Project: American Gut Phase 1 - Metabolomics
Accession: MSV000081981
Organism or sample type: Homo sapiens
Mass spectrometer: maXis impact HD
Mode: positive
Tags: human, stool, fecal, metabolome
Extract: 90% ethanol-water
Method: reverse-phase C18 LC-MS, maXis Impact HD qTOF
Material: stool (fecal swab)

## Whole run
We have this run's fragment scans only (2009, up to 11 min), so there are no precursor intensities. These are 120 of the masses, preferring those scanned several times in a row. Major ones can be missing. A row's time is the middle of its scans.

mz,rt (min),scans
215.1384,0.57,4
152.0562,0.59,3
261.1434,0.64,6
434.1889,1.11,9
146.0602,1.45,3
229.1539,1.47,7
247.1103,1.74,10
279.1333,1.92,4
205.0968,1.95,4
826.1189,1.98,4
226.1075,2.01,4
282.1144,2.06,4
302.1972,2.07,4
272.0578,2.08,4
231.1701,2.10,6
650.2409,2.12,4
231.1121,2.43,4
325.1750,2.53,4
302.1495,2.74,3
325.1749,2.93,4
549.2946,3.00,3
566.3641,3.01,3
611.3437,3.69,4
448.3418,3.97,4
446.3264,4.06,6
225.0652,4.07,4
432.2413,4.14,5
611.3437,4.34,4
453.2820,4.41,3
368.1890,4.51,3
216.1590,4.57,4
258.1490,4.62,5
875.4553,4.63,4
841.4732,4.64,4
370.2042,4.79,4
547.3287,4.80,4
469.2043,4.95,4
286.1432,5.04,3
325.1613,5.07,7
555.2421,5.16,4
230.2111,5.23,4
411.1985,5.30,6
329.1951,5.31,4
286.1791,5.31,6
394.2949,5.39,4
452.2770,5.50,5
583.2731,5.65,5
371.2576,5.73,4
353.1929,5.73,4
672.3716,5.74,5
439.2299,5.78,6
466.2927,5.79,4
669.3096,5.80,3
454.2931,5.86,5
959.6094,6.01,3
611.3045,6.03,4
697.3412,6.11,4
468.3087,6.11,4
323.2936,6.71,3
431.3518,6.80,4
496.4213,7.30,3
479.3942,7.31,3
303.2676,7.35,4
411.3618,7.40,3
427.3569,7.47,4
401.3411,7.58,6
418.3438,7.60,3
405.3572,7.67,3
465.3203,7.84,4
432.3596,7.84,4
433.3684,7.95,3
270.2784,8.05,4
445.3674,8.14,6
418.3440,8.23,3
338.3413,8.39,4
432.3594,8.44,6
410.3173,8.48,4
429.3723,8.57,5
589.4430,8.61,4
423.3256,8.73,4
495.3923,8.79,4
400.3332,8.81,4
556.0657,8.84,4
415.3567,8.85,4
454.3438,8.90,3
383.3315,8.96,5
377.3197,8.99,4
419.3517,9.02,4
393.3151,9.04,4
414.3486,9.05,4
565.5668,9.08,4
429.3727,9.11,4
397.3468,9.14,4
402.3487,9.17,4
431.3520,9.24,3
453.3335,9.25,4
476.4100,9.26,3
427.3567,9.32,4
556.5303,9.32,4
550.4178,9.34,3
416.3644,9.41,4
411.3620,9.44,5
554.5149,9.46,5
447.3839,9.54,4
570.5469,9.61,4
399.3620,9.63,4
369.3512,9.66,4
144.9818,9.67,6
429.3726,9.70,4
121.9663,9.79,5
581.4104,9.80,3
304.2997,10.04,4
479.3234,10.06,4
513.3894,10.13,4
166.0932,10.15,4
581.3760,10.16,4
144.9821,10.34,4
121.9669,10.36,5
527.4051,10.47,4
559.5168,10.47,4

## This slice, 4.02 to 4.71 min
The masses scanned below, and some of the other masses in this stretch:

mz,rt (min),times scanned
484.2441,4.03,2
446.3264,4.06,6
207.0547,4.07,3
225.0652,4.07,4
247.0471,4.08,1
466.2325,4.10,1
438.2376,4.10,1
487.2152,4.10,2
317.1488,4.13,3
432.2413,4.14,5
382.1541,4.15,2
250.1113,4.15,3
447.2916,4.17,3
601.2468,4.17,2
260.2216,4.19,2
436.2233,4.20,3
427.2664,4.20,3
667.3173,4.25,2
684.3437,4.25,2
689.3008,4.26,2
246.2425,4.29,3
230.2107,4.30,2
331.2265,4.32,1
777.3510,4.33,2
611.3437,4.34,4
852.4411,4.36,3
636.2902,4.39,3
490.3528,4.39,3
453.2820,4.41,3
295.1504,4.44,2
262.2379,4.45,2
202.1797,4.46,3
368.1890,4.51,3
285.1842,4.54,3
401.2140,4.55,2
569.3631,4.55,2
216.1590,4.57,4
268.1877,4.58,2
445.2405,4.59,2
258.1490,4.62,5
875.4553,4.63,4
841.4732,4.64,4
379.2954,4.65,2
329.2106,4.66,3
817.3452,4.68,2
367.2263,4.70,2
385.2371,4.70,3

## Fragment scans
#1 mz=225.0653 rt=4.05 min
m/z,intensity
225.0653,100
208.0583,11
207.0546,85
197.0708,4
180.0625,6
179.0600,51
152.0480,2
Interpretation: Neutral formula C13H8N2O2 ([M+H]+); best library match phenazine-1-carboxylic acid, SMILES c1cccc2nc3c(C(=O)O)cccc3nc12. (Organoheterocyclic compounds > Diazanaphthalenes).
Assigned peaks:
  179.0600 C12H7N2+
  197.0708 C12H9N2O+
  207.0546 C13H7N2O+
  225.0653 C13H9N2O2+ (precursor)

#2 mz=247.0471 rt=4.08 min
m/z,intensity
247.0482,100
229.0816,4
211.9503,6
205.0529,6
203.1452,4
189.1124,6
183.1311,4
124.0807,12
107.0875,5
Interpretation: Elutes with scan 1, and the two masses fit one molecule, C13H8N2O2, as [M+H]+ there and [M+Na]+ here. That would make the ion C13H8N2NaO2+.

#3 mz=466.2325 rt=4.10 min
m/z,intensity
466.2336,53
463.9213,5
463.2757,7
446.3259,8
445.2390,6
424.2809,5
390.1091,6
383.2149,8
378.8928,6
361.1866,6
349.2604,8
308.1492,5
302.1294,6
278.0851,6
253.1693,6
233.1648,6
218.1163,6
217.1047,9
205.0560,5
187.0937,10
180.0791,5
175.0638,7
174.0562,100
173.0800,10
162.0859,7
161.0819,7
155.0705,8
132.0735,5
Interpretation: Best ion formula, uncertain: C26H32N3O5+.

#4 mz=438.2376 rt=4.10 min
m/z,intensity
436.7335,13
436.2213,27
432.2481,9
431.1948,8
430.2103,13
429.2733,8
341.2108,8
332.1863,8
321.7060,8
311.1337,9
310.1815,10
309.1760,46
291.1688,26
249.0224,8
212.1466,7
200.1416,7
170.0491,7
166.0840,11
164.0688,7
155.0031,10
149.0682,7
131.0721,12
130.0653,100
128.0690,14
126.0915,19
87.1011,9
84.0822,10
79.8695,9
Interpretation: Best ion formula, uncertain: C25H32N3O4+.

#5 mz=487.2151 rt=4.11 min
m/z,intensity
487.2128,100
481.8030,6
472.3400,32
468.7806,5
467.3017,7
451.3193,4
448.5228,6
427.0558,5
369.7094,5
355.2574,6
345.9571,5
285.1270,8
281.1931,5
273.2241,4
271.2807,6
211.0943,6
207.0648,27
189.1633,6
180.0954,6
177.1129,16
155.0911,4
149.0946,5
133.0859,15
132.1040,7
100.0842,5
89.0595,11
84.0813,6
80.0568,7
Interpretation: Small ions: 133.0859 C6H13O3+, 89.0595 C4H9O2+, 84.0813 C5H10N+.

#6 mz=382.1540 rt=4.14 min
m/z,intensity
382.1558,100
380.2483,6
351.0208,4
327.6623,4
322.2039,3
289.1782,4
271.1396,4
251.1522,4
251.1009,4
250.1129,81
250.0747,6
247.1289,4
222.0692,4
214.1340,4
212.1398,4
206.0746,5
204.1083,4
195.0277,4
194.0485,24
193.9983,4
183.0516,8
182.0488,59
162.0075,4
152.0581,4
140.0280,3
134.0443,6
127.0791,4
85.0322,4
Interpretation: [M+H]+ of C16H23N5O4S, probably CSc1nc(NCC=C(C)C)c2ncn(C3OC(CO)C(O)C3O)c2n1. (p = 0.73). Likely class: Purine nucleosides.
Assigned peaks:
  134.0443 C4H8NO4+
  140.0280 C5H6N3S+
  194.0485 C6H12NO4S+
  204.1083 C6H14N5O3+
  206.0746 C10H12N3S+
  212.1398 C10H18N3O2+
  214.1340 C13H16N3+
  222.0692 C10H12N3OS+
  250.1129 C11H16N5S+
  271.1396 C11H19N4O4+
  382.1558 C16H24N5O4S+ (precursor)
Possible structures for C16H23N5O4S [M+H]+ (probability):
  CSc1nc(NCC=C(C)C)c2ncn(C3OC(CO)C(O)C3O)c2n1 0.73
  not listed 0.27

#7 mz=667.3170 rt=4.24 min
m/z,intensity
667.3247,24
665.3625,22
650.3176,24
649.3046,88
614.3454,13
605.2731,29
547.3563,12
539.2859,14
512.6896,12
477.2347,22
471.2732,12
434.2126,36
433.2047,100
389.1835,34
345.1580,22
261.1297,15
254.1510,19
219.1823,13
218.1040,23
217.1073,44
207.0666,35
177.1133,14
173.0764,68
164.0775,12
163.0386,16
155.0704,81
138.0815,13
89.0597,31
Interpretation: Best ion formula, uncertain: C30H51O16+. A better scan would help confirm this.

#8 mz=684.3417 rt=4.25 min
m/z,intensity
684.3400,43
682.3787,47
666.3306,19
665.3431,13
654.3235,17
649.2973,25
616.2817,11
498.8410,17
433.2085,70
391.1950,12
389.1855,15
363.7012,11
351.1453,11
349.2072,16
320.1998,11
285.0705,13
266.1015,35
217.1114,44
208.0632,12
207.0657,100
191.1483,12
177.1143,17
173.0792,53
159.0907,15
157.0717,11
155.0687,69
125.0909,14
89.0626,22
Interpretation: Ion formula C30H54NO16+; adduct and structure open. A better scan would help confirm this.

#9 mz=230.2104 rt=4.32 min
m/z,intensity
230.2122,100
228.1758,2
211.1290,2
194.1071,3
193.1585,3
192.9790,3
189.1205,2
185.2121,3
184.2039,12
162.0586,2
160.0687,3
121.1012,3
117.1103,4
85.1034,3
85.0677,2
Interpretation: Best ion formula, uncertain: C13H28NO2+. A better scan would help confirm this.

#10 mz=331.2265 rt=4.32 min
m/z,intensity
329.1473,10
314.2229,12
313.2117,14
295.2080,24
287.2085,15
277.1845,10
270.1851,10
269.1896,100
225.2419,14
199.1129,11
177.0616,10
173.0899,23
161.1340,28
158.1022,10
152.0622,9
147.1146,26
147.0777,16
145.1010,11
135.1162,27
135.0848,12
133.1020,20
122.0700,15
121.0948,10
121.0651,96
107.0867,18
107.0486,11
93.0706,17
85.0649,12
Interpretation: Likely formula C21H30O3 ([M+H]+, ion C21H31O3+). (p = 0.83). Likely class: Steroids and steroid derivatives.
Assigned peaks:
  85.0649 C5H9O+
  93.0706 C7H9+
  107.0486 C7H7O+
  121.0651 C8H9O+
  133.1020 C10H13+
  135.1162 C10H15+
  145.1010 C11H13+
  269.1896 C19H25O+
  314.2229 C21H30O2+•
Possible structures for C21H30O3 [M+H]+ (probability):
  COCOC1CCC2C3CCC4=CC(=O)C=CC4(C)C3CCC12C 0.31
  CC12C=CC(=O)C=C1CCC1C2CCC2(C)C(CC(O)O)CCC12 0.10
  CC(O)(O)C1CCC2C3CCC4=CC(=O)C=CC4(C)C3CCC21C 0.08
  not listed 0.51

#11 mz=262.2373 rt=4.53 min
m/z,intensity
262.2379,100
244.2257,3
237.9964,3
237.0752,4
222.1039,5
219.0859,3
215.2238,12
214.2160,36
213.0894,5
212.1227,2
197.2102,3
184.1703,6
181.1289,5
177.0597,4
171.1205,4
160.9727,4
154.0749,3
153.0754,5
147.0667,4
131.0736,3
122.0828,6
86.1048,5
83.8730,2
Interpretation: Best ion formula, uncertain: C14H32NO3+. (p = 0.79).
Assigned peaks:
  184.1703 C11H22NO+
  214.2160 C13H28NO+
  262.2379 C14H32NO3+ (precursor)

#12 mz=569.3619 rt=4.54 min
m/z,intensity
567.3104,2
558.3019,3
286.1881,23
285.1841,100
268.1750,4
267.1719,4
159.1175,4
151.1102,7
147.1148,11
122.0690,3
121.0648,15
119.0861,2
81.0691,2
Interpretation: [2M+H]+ of C19H24O2; a weak lead is Androsta-1,4-Dien-3,17-Dione, CC12C=CC(=O)C=C1CCC1C2CCC2(C)C(=O)CCC12 or something close to it. This ion alone may not settle the call. (p = 0.54).
Assigned peaks:
  121.0648 C8H9O+
  159.1175 C12H15+
  285.1841 C19H25O2+

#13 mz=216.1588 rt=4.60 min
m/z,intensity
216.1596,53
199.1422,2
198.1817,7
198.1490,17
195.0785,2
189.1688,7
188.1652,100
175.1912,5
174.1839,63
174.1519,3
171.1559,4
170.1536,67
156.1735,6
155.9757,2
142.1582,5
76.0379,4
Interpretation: Likely formula C11H21NO3 ([M+H]+, ion C11H22NO3+). (p = 0.90). Likely class: Carboxylic acids and derivatives. A better scan would help confirm this.
Assigned peaks:
  142.1582 C9H20N+
  170.1536 C10H20NO+
  188.1652 C10H22NO2+
  198.1490 C11H20NO2+
  216.1596 C11H22NO3+ (precursor)

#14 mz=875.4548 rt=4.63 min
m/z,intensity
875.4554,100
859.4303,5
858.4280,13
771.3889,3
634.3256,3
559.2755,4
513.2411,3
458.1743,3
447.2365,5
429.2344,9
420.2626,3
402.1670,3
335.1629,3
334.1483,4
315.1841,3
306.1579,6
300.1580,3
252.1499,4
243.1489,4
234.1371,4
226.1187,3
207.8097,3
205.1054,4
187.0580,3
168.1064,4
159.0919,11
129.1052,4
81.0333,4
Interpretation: Losses from the precursor: NH3 to 858.4280. Small ions: 159.0919 C10H11N2+, 81.0333 C5H5O+.

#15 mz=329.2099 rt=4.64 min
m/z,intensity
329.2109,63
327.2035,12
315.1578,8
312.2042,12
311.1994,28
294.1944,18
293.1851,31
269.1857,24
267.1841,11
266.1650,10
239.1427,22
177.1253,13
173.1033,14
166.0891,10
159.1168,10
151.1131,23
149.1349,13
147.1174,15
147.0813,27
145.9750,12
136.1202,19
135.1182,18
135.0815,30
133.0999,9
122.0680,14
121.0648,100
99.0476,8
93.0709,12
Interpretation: Likely formula C21H28O3 ([M+H]+, ion C21H29O3+).

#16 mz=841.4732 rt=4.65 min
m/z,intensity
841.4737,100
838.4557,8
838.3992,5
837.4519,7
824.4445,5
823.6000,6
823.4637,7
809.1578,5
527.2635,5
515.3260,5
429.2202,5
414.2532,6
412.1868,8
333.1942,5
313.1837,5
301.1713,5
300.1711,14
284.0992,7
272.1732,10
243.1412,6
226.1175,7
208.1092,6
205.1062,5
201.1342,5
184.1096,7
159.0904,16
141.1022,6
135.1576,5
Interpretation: Losses from the precursor: H2O to 823.4637. Small ions: 141.1022 C7H13N2O+.

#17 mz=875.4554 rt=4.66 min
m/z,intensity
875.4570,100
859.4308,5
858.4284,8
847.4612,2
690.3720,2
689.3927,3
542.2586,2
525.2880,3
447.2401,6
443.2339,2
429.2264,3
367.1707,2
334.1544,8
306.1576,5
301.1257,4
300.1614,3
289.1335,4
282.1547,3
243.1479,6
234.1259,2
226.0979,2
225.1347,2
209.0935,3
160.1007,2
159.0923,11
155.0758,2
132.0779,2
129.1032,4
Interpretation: Losses from the precursor: CO to 847.4612. Small ions: 159.0923 C10H11N2+.

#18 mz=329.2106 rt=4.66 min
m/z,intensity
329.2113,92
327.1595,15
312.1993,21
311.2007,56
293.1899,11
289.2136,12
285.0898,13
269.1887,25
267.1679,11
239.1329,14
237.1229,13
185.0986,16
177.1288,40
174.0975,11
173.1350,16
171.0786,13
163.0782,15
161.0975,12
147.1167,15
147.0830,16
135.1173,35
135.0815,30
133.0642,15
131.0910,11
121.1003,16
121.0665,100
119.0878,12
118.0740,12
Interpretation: Likely formula C21H28O3 ([M+H]+, ion C21H29O3+).

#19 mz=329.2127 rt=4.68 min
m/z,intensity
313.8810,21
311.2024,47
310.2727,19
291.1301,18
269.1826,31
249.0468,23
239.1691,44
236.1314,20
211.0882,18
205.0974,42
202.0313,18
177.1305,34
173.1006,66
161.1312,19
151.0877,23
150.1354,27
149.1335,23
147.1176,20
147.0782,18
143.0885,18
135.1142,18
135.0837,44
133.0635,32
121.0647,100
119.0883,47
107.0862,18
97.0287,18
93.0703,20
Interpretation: Losses from the precursor: H2O to 311.2024. Small ions: 121.0647 C8H9O+, 107.0862 C8H11+, 97.0287 C5H5O2+, 93.0703 C7H9+.

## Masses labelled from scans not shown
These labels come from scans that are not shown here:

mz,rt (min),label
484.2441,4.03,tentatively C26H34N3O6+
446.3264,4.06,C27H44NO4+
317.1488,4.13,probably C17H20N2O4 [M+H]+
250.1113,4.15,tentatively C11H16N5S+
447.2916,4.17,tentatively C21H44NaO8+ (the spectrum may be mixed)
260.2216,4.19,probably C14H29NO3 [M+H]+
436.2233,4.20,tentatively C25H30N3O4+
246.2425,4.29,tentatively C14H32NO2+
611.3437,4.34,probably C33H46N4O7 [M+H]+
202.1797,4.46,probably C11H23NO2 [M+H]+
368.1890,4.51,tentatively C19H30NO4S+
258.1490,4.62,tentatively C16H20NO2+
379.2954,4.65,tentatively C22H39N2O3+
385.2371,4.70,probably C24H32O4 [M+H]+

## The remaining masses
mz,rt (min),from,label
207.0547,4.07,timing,probably [M+H-H2O]+ of the molecule that gives 225.0652 (putatively phenazine-1-carboxylic acid)
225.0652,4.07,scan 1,"putatively phenazine-1-carboxylic acid, C13H8N2O2 [M+H]+"
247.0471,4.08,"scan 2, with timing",probably [M+Na]+ of the molecule that gives 225.0652 (putatively phenazine-1-carboxylic acid)
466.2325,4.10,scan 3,tentatively C26H32N3O5+
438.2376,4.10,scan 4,tentatively C25H32N3O4+
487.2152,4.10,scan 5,unknown
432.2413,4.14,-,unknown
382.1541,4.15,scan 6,"likely CSc1nc(NCC=C(C)C)c2ncn(C3OC(CO)C(O)C3O)c2n1, C16H23N5O4S [M+H]+"
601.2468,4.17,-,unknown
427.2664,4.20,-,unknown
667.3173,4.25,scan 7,tentatively C30H51O16+
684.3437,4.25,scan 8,probably C30H54NO16+
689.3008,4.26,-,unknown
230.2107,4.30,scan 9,tentatively C13H28NO2+
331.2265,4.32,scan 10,probably C21H30O3 [M+H]+
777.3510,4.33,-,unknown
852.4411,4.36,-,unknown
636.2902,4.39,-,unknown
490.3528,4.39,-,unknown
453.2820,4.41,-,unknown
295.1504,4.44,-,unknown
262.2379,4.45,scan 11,tentatively C14H32NO3+
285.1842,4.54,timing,"probably [M+H]+ of the molecule that gives 569.3631 (tentatively Androsta-1,4-Dien-3,17-Dione or an isomer)"
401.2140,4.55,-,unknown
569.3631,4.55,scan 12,"tentatively Androsta-1,4-Dien-3,17-Dione or an isomer, C19H24O2 [2M+H]+"
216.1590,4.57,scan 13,probably C11H21NO3 [M+H]+
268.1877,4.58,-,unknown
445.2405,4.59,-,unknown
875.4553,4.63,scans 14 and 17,unknown
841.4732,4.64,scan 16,unknown
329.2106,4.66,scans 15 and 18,probably C21H28O3 [M+H]+
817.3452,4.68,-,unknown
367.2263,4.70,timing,probably [M+H-H2O]+ of the molecule that gives 385.2371 (C24H32O4)

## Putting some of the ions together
- At 4.07 min, 3 masses probably come from one molecule, putatively phenazine-1-carboxylic acid (C13H8N2O2): 225.0652 [M+H]+, 247.0471 [M+Na]+ and 207.0547 [M+H-H2O]+.
- At 4.55 min, 2 masses probably come from one molecule, tentatively Androsta-1,4-Dien-3,17-Dione or an isomer (C19H24O2): 569.3631 [2M+H]+ and 285.1842 [M+H]+.
- At 4.70 min, 2 masses probably come from one molecule, C24H32O4: 385.2371 [M+H]+ and 367.2263 [M+H-H2O]+.